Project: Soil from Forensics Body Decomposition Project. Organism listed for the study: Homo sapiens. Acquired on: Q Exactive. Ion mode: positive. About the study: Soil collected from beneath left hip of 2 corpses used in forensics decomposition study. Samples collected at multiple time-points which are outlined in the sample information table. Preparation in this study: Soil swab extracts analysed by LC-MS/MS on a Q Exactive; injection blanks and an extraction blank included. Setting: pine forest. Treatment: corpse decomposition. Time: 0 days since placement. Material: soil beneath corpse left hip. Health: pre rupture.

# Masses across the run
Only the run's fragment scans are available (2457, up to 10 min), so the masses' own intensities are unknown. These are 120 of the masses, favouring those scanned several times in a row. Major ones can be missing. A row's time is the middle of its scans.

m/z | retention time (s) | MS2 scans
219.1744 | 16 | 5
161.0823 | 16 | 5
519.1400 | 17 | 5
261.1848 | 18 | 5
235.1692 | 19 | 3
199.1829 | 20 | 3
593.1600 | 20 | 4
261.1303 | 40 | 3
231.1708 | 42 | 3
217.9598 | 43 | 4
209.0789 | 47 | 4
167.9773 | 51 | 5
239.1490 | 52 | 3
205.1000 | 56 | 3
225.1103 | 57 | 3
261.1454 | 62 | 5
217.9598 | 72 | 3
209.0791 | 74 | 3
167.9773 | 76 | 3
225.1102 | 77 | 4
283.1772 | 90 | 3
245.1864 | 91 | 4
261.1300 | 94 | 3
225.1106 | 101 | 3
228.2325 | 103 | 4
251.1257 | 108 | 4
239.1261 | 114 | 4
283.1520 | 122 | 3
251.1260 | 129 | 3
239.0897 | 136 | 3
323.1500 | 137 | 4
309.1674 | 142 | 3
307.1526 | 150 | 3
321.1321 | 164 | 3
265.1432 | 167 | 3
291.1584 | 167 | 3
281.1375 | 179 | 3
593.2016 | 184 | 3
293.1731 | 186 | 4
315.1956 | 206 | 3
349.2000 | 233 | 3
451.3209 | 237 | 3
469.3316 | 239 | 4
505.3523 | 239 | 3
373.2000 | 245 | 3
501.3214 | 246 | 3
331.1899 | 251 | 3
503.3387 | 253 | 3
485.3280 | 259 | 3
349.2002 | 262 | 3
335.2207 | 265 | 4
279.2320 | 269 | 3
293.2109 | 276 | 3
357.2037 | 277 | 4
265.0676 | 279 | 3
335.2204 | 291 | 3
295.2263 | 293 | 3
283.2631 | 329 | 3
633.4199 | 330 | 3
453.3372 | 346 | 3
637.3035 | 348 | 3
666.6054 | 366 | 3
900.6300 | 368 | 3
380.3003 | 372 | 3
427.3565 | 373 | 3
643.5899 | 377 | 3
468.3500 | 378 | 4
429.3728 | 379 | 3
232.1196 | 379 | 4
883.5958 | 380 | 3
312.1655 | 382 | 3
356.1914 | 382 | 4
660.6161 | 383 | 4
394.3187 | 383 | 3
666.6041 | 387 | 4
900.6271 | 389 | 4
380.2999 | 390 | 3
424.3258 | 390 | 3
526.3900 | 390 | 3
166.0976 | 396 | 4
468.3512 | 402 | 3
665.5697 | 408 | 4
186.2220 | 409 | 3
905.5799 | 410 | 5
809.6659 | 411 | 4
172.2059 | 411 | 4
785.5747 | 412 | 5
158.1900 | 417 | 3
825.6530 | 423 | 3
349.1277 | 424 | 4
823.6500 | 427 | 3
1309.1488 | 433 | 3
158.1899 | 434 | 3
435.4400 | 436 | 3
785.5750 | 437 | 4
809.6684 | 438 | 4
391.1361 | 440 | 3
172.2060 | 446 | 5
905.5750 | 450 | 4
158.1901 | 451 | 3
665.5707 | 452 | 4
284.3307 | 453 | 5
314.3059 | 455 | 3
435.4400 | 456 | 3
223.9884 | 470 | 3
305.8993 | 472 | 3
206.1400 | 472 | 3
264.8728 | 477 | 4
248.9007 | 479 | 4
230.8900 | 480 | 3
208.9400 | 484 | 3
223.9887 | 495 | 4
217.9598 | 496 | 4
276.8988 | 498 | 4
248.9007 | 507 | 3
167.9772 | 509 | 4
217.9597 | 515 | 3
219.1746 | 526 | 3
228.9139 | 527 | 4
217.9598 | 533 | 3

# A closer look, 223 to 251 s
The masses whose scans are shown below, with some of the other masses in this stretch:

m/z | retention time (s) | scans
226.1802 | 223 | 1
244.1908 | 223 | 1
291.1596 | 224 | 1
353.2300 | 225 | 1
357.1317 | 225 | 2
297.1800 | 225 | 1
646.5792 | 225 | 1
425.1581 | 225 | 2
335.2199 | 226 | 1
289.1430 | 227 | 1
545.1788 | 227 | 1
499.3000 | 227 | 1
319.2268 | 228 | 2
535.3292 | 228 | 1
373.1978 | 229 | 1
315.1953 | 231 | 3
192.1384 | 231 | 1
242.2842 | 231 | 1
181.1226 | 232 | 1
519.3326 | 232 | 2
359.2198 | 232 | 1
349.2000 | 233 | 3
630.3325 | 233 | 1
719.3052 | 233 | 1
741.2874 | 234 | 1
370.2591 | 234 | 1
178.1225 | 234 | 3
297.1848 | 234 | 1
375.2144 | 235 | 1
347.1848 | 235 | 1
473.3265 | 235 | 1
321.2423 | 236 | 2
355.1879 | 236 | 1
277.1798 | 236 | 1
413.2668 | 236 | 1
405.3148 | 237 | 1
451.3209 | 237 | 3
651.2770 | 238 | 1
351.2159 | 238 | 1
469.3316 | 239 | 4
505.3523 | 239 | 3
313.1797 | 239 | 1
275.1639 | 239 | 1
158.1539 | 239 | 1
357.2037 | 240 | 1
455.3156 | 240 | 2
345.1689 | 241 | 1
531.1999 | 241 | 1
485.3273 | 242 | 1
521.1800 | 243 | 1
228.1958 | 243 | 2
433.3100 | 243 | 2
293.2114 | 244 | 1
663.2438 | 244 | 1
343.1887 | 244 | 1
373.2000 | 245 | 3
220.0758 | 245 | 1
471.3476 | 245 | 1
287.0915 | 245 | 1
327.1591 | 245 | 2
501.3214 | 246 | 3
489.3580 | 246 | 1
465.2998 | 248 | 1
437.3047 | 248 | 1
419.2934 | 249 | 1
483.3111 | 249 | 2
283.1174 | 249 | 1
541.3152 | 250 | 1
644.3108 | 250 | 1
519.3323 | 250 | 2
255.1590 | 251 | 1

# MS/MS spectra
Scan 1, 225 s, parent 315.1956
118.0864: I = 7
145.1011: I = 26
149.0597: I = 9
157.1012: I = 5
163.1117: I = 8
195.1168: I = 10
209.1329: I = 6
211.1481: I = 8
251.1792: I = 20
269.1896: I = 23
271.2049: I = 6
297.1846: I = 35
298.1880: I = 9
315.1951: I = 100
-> The ion is C20H27O3+. (p = 1.00). Likely class: Prenol lipids.
Peak formulas, by exact mass:
145.1011 C11H13+
149.0597 C9H9O2+
157.1012 C12H13+
163.1117 C11H15O+
195.1168 C15H15+
209.1329 C16H17+
211.1481 C16H19+
251.1792 C19H23+
269.1896 C19H25O+
271.2049 C19H27O+
297.1846 C20H25O2+
315.1951 C20H27O3+ precursor

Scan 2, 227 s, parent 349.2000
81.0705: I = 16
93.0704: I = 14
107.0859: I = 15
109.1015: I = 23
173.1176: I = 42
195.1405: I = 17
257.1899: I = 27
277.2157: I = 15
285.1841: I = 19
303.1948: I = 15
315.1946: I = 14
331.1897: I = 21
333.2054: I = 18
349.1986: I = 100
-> The ion is C20H29O5+. (p = 1.00).
Peak formulas, by exact mass:
81.0705 C6H9+
93.0704 C7H9+
107.0859 C8H11+
109.1015 C8H13+
173.1176 C9H17O3+
257.1899 C18H25O+
277.2157 C18H29O2+
285.1841 C19H25O2+
303.1948 C19H27O3+
331.1897 C20H27O4+
349.1986 C20H29O5+ precursor

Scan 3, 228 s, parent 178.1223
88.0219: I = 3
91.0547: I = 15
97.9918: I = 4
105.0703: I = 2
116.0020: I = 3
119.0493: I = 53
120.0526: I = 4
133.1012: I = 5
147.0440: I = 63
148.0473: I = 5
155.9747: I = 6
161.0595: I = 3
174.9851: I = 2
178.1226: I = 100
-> The ion is C11H16NO+. (p = 1.00).
Peak formulas, by exact mass:
91.0547 C7H7+
119.0493 C8H7O+
178.1226 C11H16NO+ precursor

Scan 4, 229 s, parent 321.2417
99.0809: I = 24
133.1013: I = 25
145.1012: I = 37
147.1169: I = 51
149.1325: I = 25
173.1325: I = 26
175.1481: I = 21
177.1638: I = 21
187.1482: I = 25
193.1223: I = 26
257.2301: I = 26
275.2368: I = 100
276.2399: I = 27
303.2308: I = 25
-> The ion is C20H33O3+. (p = 1.00). Likely class: Prenol lipids.
Peak formulas, by exact mass:
99.0809 C6H11O+
145.1012 C11H13+
147.1169 C11H15+
149.1325 C11H17+
173.1325 C13H17+
175.1481 C13H19+
177.1638 C13H21+
187.1482 C14H19+
193.1223 C12H17O2+
275.2368 C19H31O+
303.2308 C20H31O2+

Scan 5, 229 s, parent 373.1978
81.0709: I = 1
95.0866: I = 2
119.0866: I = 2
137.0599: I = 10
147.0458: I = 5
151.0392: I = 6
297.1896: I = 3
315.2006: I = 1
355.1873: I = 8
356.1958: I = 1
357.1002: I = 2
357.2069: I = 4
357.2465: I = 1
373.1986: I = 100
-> Tentative composition C20H30NaO5+. (p = 0.78).
Peak formulas, by exact mass:
81.0709 C6H9+
95.0866 C7H11+
119.0866 C9H11+
137.0599 C8H9O2+
151.0392 C8H7O3+
355.1873 C20H28NaO4+
356.1958 C20H29NaO4+•
373.1986 C20H30NaO5+ precursor

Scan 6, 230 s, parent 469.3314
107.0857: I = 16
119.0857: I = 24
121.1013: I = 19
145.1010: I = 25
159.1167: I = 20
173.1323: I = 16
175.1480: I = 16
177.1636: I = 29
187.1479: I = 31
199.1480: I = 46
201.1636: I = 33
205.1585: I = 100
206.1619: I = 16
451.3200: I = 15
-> Level 3: related to the [M+H-H2O]+ ion of arjunic acid, CC1(C)CCC2(C(=O)O)CCC3(C)C(=CCC4C5(C)CC(O)C(O)C(C)(C)C5CCC43C)C2C1O, with -H2 (-2.0157 Da). That gives C30H45O4+. The formula is firmer than the structure.
Peak formulas, by exact mass:
107.0857 C8H11+
119.0857 C9H11+
145.1010 C11H13+
159.1167 C12H15+
173.1323 C13H17+
175.1480 C13H19+
177.1636 C13H21+
187.1479 C14H19+
199.1480 C15H19+
201.1636 C15H21+
205.1585 C14H21O+
451.3200 C30H43O3+

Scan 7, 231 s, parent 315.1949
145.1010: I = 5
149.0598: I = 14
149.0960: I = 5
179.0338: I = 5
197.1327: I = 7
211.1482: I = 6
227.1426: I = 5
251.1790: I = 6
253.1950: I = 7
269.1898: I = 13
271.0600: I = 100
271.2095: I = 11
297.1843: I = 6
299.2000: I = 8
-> The ion is C20H27O3+. Much of the strong signal is not assigned to this ion.

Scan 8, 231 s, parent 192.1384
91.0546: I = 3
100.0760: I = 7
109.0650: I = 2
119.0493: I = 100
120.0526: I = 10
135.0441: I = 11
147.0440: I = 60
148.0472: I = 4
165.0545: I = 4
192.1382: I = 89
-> The ion is C12H18NO+. (p = 0.98). Likely class: Benzene and substituted derivatives. A better scan would help confirm this.
Peak formulas, by exact mass:
100.0760 C5H10NO+
119.0493 C8H7O+
192.1382 C12H18NO+ precursor

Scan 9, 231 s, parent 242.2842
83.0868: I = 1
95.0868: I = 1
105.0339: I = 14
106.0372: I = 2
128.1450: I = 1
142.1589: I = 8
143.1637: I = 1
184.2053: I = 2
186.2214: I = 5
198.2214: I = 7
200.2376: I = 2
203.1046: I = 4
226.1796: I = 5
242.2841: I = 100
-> The ion is C16H36N+. (p = 0.97). Likely class: Organonitrogen compounds.
Peak formulas, by exact mass:
83.0868 C6H11+
142.1589 C9H20N+
184.2053 C12H26N+
186.2214 C12H28N+
198.2214 C13H28N+
200.2376 C13H30N+
242.2841 C16H36N+ precursor

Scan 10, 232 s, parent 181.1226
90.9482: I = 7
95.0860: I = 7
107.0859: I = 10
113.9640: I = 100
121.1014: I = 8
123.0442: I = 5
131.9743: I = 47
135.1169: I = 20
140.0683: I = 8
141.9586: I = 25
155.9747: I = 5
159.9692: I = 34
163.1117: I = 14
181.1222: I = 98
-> C11H17O2+; most likely C11H16O2 as [M+H]+. No structure assigned. Much of the strong signal is not assigned to this ion.

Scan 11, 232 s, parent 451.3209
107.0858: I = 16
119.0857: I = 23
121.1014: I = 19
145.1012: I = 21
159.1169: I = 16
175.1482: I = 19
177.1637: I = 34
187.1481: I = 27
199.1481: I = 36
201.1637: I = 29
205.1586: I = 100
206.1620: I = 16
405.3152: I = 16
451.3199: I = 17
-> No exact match. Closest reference: 3-Hydroxy-11-ursen-28,13-olide, CC1CCC23CCC4(C)C5(C)CCC6C(C)(C)C(O)CCC6(C)C5C=CC4(OC2=O)C3C1C ([M+H-H2O]+ 437.3414), shifted by +13.9793 (+O -H2). Ion formula C30H43O3+. The formula is firmer than the structure.
Peak formulas, by exact mass:
107.0858 C8H11+
119.0857 C9H11+
145.1012 C11H13+
159.1169 C12H15+
175.1482 C13H19+
177.1637 C13H21+
187.1481 C14H19+
199.1481 C15H19+
201.1637 C15H21+
205.1586 C14H21O+
405.3152 C29H41O+
451.3199 C30H43O3+ precursor

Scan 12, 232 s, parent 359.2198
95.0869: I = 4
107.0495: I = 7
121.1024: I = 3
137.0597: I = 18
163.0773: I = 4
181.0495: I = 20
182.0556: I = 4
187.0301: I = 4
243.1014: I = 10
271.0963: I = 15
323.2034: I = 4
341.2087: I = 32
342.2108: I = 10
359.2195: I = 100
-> Tentative composition C20H32NaO4+. A better scan would help confirm this. (p = 0.83).
Peak formulas, by exact mass:
107.0495 C7H7O+
137.0597 C8H9O2+
181.0495 C9H9O4+
341.2087 C20H30NaO3+
359.2195 C20H32NaO4+ precursor
Chance of each structure for C20H32O4 [M+Na]+:
Prostaglandin A1, CCCCCC(O)C=CC1C=CC(=O)C1CCCCCCC(=O)O, p=0.07
11-deoxy Prostaglandin E2, CCCCCC(O)C=CC1CCC(=O)C1CC=CCCCC(=O)O, p=0.04
not listed, p=0.89

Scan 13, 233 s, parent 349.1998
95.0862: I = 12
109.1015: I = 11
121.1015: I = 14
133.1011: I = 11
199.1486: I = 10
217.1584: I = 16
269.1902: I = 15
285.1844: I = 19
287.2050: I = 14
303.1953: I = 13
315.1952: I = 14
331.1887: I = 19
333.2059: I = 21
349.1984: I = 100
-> Tentative composition C20H29O5+.

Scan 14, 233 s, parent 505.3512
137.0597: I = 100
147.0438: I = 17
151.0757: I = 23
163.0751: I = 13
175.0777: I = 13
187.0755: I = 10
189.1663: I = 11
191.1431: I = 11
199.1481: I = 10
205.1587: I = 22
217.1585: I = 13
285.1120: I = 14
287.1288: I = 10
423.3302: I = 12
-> Tentative composition C30H49O6+. (p = 0.88).
Peak formulas, by exact mass:
137.0597 C8H9O2+
147.0438 C9H7O2+
151.0757 C9H11O2+
163.0751 C10H11O2+
187.0755 C12H11O2+
191.1431 C13H19O+
199.1481 C15H19+
205.1587 C14H21O+
217.1585 C15H21O+

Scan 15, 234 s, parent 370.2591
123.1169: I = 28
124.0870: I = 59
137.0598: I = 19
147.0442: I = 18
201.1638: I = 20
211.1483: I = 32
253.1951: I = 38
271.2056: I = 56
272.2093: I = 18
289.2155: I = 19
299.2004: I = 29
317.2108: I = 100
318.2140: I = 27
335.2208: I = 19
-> C20H36NO5+; most likely C20H32O5 as [M+NH4]+. No structure assigned. (p = 0.95).
Peak formulas, by exact mass:
123.1169 C9H15+
137.0598 C8H9O2+
147.0442 C9H7O2+
201.1638 C15H21+
253.1951 C19H25+
271.2056 C19H27O+
289.2155 C19H29O2+
299.2004 C20H27O2+
317.2108 C20H29O3+
335.2208 C20H31O4+

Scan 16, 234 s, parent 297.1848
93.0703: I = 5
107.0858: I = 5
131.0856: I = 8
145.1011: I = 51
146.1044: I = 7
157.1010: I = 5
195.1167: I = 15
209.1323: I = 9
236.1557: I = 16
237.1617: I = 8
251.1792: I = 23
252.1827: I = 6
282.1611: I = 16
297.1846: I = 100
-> The ion is C20H25O2+. (p = 1.00). Likely class: Prenol lipids.
Peak formulas, by exact mass:
93.0703 C7H9+
107.0858 C8H11+
131.0856 C10H11+
145.1011 C11H13+
157.1010 C12H13+
195.1167 C15H15+
209.1323 C16H17+
236.1557 C18H20+•
251.1792 C19H23+
282.1611 C19H22O2+•
297.1846 C20H25O2+ precursor

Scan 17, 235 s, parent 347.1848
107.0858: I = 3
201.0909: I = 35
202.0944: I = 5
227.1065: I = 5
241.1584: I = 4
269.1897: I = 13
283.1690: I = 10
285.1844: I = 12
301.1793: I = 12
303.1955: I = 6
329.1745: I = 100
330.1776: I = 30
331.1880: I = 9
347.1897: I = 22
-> C20H27O5+; most likely C20H26O5 as [M+H]+. No structure assigned. (p = 0.95). Likely class: Prenol lipids.
Peak formulas, by exact mass:
201.0909 C13H13O2+
227.1065 C15H15O2+
269.1897 C19H25O+
283.1690 C19H23O2+
285.1844 C19H25O2+
301.1793 C19H25O3+
303.1955 C19H27O3+
329.1745 C20H25O4+

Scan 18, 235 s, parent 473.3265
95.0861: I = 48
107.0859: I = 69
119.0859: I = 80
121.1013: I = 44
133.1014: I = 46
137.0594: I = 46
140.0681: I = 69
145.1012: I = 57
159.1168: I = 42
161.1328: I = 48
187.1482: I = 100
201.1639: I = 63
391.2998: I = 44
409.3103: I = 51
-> Tentative composition C29H45O5+. (p = 0.78).
Peak formulas, by exact mass:
95.0861 C7H11+
107.0859 C8H11+
119.0859 C9H11+
137.0594 C8H9O2+
145.1012 C11H13+
159.1168 C12H15+
161.1328 C12H17+
187.1482 C14H19+
201.1639 C15H21+
391.2998 C28H39O+
409.3103 C28H41O2+

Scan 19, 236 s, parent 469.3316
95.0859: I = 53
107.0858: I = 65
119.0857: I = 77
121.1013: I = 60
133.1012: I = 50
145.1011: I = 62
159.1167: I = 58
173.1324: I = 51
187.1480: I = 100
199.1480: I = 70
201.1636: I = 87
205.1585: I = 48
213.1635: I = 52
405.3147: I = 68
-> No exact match. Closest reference: a known compound, C=C(C)C1CCC2(C(=O)O)CCC3(C)C(CCC4C5(C)CCC(=O)C(C)(C)C5C(O)CC43C)C12 ([M+H]+ 471.3469), shifted by -2.0157 (-H2). Formula C30H44O4, [M+H]+. Likely change: two fewer hydrogens (one more ring or double bond). The scaffold is a hypothesis.
Peak formulas, by exact mass:
95.0859 C7H11+
107.0858 C8H11+
119.0857 C9H11+
145.1011 C11H13+
159.1167 C12H15+
173.1324 C13H17+
187.1480 C14H19+
199.1480 C15H19+
201.1636 C15H21+
205.1585 C14H21O+
213.1635 C16H21+
405.3147 C29H41O+

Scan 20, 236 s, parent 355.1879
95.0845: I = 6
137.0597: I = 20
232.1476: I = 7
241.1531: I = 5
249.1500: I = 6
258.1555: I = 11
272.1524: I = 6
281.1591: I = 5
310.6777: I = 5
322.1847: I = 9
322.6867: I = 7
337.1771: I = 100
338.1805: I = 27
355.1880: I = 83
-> C20H28NaO4+; most likely C20H28O4 as [M+Na]+. No structure assigned. A better scan would help confirm this. (p = 0.71).
Peak formulas, by exact mass:
95.0845 C7H11+
137.0597 C8H9O2+
249.1500 C15H21O3+
337.1771 C20H26NaO3+
355.1880 C20H28NaO4+ precursor

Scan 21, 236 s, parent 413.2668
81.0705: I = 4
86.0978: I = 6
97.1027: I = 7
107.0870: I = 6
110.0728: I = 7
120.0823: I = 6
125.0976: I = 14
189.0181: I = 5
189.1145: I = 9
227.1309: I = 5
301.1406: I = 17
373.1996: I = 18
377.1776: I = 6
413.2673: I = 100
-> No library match. No formula scored well. Small ions: 81.0705 C6H9+.

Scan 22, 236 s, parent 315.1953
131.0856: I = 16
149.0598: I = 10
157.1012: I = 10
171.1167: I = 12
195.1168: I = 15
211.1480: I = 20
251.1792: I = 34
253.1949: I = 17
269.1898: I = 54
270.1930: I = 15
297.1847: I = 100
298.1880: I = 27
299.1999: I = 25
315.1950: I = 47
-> The ion is C20H27O3+. (p = 1.00). Likely class: Prenol lipids.
Peak formulas, by exact mass:
131.0856 C10H11+
149.0598 C9H9O2+
157.1012 C12H13+
171.1167 C13H15+
195.1168 C15H15+
211.1480 C16H19+
251.1792 C19H23+
253.1949 C19H25+
269.1898 C19H25O+
297.1847 C20H25O2+
315.1950 C20H27O3+ precursor

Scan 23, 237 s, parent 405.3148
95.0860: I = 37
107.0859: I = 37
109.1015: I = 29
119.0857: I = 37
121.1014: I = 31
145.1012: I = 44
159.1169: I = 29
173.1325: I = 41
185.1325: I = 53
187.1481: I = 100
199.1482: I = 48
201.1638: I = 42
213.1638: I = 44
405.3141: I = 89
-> Tentative composition C29H41O+. (p = 0.59).
Peak formulas, by exact mass:
95.0860 C7H11+
107.0859 C8H11+
109.1015 C8H13+
119.0857 C9H11+
145.1012 C11H13+
159.1169 C12H15+
173.1325 C13H17+
185.1325 C14H17+
187.1481 C14H19+
199.1482 C15H19+
201.1638 C15H21+
213.1638 C16H21+
405.3141 C29H41O+ precursor

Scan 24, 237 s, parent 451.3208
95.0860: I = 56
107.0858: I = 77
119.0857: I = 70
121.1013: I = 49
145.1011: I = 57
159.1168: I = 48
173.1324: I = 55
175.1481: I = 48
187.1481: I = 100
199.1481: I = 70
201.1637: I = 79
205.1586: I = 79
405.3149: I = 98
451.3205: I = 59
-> Comes out with scan 19, and the two masses fit one molecule, C30H44O4, as [M+H]+ there and [M+H-H2O]+ here. So this ion is probably C30H43O3+.
Peak formulas, by exact mass:
95.0860 C7H11+
107.0858 C8H11+
119.0857 C9H11+
145.1011 C11H13+
159.1168 C12H15+
173.1324 C13H17+
175.1481 C13H19+
187.1481 C14H19+
199.1481 C15H19+
201.1637 C15H21+
205.1586 C14H21O+
405.3149 C29H41O+
451.3205 C30H43O3+ precursor

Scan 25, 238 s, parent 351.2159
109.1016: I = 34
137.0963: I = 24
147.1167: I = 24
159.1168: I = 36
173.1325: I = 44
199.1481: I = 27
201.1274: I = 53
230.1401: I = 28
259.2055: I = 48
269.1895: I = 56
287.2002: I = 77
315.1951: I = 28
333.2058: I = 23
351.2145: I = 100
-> C20H31O5+; most likely C20H30O5 as [M+H]+. No structure assigned. (p = 0.85).
Peak formulas, by exact mass:
109.1016 C8H13+
137.0963 C9H13O+
147.1167 C11H15+
159.1168 C12H15+
173.1325 C13H17+
199.1481 C15H19+
201.1274 C14H17O+
259.2055 C18H27O+
269.1895 C19H25O+
287.2002 C19H27O2+
315.1951 C20H27O3+
333.2058 C20H29O4+
351.2145 C20H31O5+ precursor

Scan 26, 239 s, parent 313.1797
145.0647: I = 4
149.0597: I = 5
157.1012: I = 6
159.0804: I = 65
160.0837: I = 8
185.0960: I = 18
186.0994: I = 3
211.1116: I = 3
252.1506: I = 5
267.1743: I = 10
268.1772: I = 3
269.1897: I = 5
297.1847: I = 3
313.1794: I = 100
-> The ion is C20H25O3+. (p = 1.00). Likely class: Prenol lipids.
Peak formulas, by exact mass:
145.0647 C10H9O+
149.0597 C9H9O2+
157.1012 C12H13+
159.0804 C11H11O+
185.0960 C13H13O+
211.1116 C15H15O+
267.1743 C19H23O+
269.1897 C19H25O+
313.1794 C20H25O3+ precursor

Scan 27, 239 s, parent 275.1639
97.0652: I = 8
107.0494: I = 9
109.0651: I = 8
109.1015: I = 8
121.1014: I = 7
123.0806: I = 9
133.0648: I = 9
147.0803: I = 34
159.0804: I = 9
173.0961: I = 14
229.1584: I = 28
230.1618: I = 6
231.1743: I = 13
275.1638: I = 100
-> The ion is C17H23O3+. (p = 1.00). Likely class: Prenol lipids.
Peak formulas, by exact mass:
97.0652 C6H9O+
107.0494 C7H7O+
109.0651 C7H9O+
109.1015 C8H13+
123.0806 C8H11O+
133.0648 C9H9O+
147.0803 C10H11O+
159.0804 C11H11O+
173.0961 C12H13O+
229.1584 C16H21O+
231.1743 C16H23O+
275.1638 C17H23O3+ precursor

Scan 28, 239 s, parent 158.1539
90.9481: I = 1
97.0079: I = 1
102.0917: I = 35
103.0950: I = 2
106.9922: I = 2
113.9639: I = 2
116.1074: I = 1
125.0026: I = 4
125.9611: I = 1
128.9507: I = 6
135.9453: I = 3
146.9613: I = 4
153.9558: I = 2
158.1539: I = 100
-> C9H20NO+; most likely C9H19NO as [M+H]+. No structure assigned. (p = 0.97).
Peak formulas, by exact mass:
102.0917 C5H12NO+
158.1539 C9H20NO+ precursor

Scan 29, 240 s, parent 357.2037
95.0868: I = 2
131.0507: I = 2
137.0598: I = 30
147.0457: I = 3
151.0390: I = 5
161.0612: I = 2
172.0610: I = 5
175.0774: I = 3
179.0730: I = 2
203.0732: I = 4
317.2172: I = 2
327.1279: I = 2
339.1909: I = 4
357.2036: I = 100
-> Tentative composition C20H30NaO4+. This spectrum alone may not be enough to confirm it. (p = 0.67).
Peak formulas, by exact mass:
95.0868 C7H11+
137.0598 C8H9O2+
151.0390 C8H7O3+
339.1909 C20H28NaO3+
357.2036 C20H30NaO4+ precursor

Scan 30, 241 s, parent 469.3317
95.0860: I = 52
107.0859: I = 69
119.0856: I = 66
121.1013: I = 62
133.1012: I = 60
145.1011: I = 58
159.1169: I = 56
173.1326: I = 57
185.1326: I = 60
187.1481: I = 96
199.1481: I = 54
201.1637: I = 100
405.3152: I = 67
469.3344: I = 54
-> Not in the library, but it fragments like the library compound (C=C(C)C1CCC2(C(=O)O)CCC3(C)C(CCC4C5(C)CCC(=O)C(C)(C)C5C(O)CC43C)C12) offset by -2.0157 = -H2. Likely C30H44O4, observed as [M+H]+. Likely change: two fewer hydrogens (one more ring or double bond). The formula is firmer than the structure.
Peak formulas, by exact mass:
95.0860 C7H11+
107.0859 C8H11+
119.0856 C9H11+
145.1011 C11H13+
159.1169 C12H15+
173.1326 C13H17+
185.1326 C14H17+
187.1481 C14H19+
199.1481 C15H19+
201.1637 C15H21+
405.3152 C29H41O+
469.3344 C30H45O4+ precursor

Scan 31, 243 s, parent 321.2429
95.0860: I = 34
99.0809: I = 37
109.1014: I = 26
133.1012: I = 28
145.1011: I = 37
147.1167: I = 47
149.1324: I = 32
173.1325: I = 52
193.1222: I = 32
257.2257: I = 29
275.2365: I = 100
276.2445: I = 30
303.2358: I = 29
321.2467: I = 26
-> The ion is C20H33O3+. (p = 1.00). Likely class: Prenol lipids.
Peak formulas, by exact mass:
95.0860 C7H11+
99.0809 C6H11O+
109.1014 C8H13+
145.1011 C11H13+
147.1167 C11H15+
149.1324 C11H17+
173.1325 C13H17+
193.1222 C12H17O2+
257.2257 C19H29+
275.2365 C19H31O+
276.2445 C19H32O+•

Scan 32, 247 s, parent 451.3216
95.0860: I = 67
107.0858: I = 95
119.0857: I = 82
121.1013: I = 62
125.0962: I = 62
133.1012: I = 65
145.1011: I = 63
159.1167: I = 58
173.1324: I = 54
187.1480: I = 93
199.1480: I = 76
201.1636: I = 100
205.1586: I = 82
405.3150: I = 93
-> Elutes with scan 19, and the two masses fit one molecule, C30H44O4, as [M+H]+ there and [M+H-H2O]+ here. So this ion is probably C30H43O3+.
Peak formulas, by exact mass:
95.0860 C7H11+
107.0858 C8H11+
119.0857 C9H11+
145.1011 C11H13+
159.1167 C12H15+
173.1324 C13H17+
187.1480 C14H19+
199.1480 C15H19+
201.1636 C15H21+
205.1586 C14H21O+
405.3150 C29H41O+

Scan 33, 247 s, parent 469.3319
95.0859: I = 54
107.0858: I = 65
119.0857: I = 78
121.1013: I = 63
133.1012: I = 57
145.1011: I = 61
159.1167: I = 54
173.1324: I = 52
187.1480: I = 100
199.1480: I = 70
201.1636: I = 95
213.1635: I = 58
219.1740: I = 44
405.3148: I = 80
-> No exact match. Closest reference: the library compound, C=C(C)C1CCC2(C(=O)O)CCC3(C)C(CCC4C5(C)CCC(=O)C(C)(C)C5C(O)CC43C)C12 ([M+H]+ 471.3469), shifted by -2.0157 (-H2). So [M+H]+ of C30H44O4. Suggests two fewer hydrogens (one more ring or double bond). Treat the relationship as a lead only.
Peak formulas, by exact mass:
95.0859 C7H11+
107.0858 C8H11+
119.0857 C9H11+
145.1011 C11H13+
159.1167 C12H15+
173.1324 C13H17+
187.1480 C14H19+
199.1480 C15H19+
201.1636 C15H21+
213.1635 C16H21+
219.1740 C15H23O+
405.3148 C29H41O+

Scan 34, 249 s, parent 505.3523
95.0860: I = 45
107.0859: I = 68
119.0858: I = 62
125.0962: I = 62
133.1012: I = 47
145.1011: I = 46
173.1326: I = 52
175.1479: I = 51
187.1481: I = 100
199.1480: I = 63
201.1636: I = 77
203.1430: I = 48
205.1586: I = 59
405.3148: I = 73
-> C30H49O6+; most likely C30H48O6 as [M+H]+. No structure assigned. (p = 0.98). Likely class: Prenol lipids.
Peak formulas, by exact mass:
95.0860 C7H11+
107.0859 C8H11+
119.0858 C9H11+
125.0962 C8H13O+
145.1011 C11H13+
173.1326 C13H17+
175.1479 C13H19+
187.1481 C14H19+
199.1480 C15H19+
201.1636 C15H21+
203.1430 C14H19O+
205.1586 C14H21O+
405.3148 C29H41O+

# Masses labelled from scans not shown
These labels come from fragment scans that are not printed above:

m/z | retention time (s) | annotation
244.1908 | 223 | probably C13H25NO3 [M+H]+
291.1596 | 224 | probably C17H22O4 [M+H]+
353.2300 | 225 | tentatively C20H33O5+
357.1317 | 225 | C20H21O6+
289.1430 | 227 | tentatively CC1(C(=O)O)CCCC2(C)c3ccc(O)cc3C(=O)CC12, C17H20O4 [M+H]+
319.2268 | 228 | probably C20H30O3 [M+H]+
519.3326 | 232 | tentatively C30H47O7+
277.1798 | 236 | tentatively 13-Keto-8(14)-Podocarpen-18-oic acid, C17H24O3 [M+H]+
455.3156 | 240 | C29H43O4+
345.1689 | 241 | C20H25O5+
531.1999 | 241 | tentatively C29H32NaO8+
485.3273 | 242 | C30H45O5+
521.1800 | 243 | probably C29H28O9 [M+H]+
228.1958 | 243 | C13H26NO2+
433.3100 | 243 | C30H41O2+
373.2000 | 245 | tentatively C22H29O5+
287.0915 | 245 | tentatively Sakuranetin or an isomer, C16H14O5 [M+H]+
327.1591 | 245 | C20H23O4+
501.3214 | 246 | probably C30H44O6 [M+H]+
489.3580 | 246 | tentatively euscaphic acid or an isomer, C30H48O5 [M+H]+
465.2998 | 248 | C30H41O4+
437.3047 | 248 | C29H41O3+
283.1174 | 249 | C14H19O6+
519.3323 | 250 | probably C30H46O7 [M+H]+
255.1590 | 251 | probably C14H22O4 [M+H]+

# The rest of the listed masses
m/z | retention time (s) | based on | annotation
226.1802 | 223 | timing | probably [M+H-H2O]+ of the molecule that gives 244.1908 (C13H25NO3)
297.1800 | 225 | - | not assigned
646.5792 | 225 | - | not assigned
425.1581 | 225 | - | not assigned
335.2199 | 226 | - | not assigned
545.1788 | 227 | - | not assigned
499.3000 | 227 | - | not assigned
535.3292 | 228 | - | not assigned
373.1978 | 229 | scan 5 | tentatively C20H30NaO5+
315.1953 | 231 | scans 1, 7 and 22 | C20H27O3+
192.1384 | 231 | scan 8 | probably C12H18NO+
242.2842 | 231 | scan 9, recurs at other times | C16H36N+ (perhaps background, or a peak's tail)
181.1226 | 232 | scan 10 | probably C11H16O2 [M+H]+ (the spectrum may be mixed)
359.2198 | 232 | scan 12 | tentatively C20H32NaO4+
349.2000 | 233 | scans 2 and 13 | C20H29O5+
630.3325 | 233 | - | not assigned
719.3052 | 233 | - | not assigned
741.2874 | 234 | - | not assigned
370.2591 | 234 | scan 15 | probably C20H32O5 [M+NH4]+
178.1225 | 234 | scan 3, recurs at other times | C11H16NO+ (perhaps background, or a peak's tail)
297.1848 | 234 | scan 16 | C20H25O2+
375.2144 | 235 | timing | probably [M+Na]+ of the molecule that gives 370.2591 (C20H32O5)
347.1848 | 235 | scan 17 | probably C20H26O5 [M+H]+
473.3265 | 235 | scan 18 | tentatively C29H45O5+
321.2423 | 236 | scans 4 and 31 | C20H33O3+
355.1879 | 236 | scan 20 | probably C20H28O4 [M+Na]+
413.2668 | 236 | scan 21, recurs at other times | not assigned (perhaps background, or a peak's tail)
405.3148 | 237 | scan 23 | tentatively C29H41O+
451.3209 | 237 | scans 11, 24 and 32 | C30H43O3+
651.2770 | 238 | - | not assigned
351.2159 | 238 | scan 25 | probably C20H30O5 [M+H]+
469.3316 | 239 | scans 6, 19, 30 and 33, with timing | probably [M+H-2H2O]+ of the molecule that gives 505.3523 (C30H48O6)
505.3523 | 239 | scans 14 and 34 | probably C30H48O6 [M+H]+
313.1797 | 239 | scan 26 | C20H25O3+
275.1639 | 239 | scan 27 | C17H23O3+
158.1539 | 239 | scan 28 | probably C9H19NO [M+H]+
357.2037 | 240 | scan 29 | tentatively C20H30NaO4+
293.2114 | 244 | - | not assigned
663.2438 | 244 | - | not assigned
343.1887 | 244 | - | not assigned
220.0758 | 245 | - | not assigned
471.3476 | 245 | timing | probably [M+H-H2O]+ of the molecule that gives 489.3580 (tentatively euscaphic acid or an isomer)
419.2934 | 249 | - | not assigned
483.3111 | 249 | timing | probably [M+H-2H2O]+ of the molecule that gives 519.3323 (C30H46O7)
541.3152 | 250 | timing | probably [M+Na]+ of the molecule that gives 519.3323 (C30H46O7)
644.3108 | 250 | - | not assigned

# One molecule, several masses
- At 223 s, 2 masses probably come from one molecule, C13H25NO3: 244.1908 [M+H]+ and 226.1802 [M+H-H2O]+.
- At 234 s, 2 masses probably come from one molecule, C20H32O5: 370.2591 [M+NH4]+ and 375.2144 [M+Na]+.
- At 239 s, 2 masses probably come from one molecule, C30H48O6: 505.3523 [M+H]+ and 469.3316 [M+H-2H2O]+.
- At 246 s, 2 masses probably come from one molecule, tentatively euscaphic acid or an isomer (C30H48O5): 489.3580 [M+H]+ and 471.3476 [M+H-H2O]+.
- At 250 s, 3 masses probably come from one molecule, C30H46O7: 519.3323 [M+H]+, 541.3152 [M+Na]+ and 483.3111 [M+H-2H2O]+.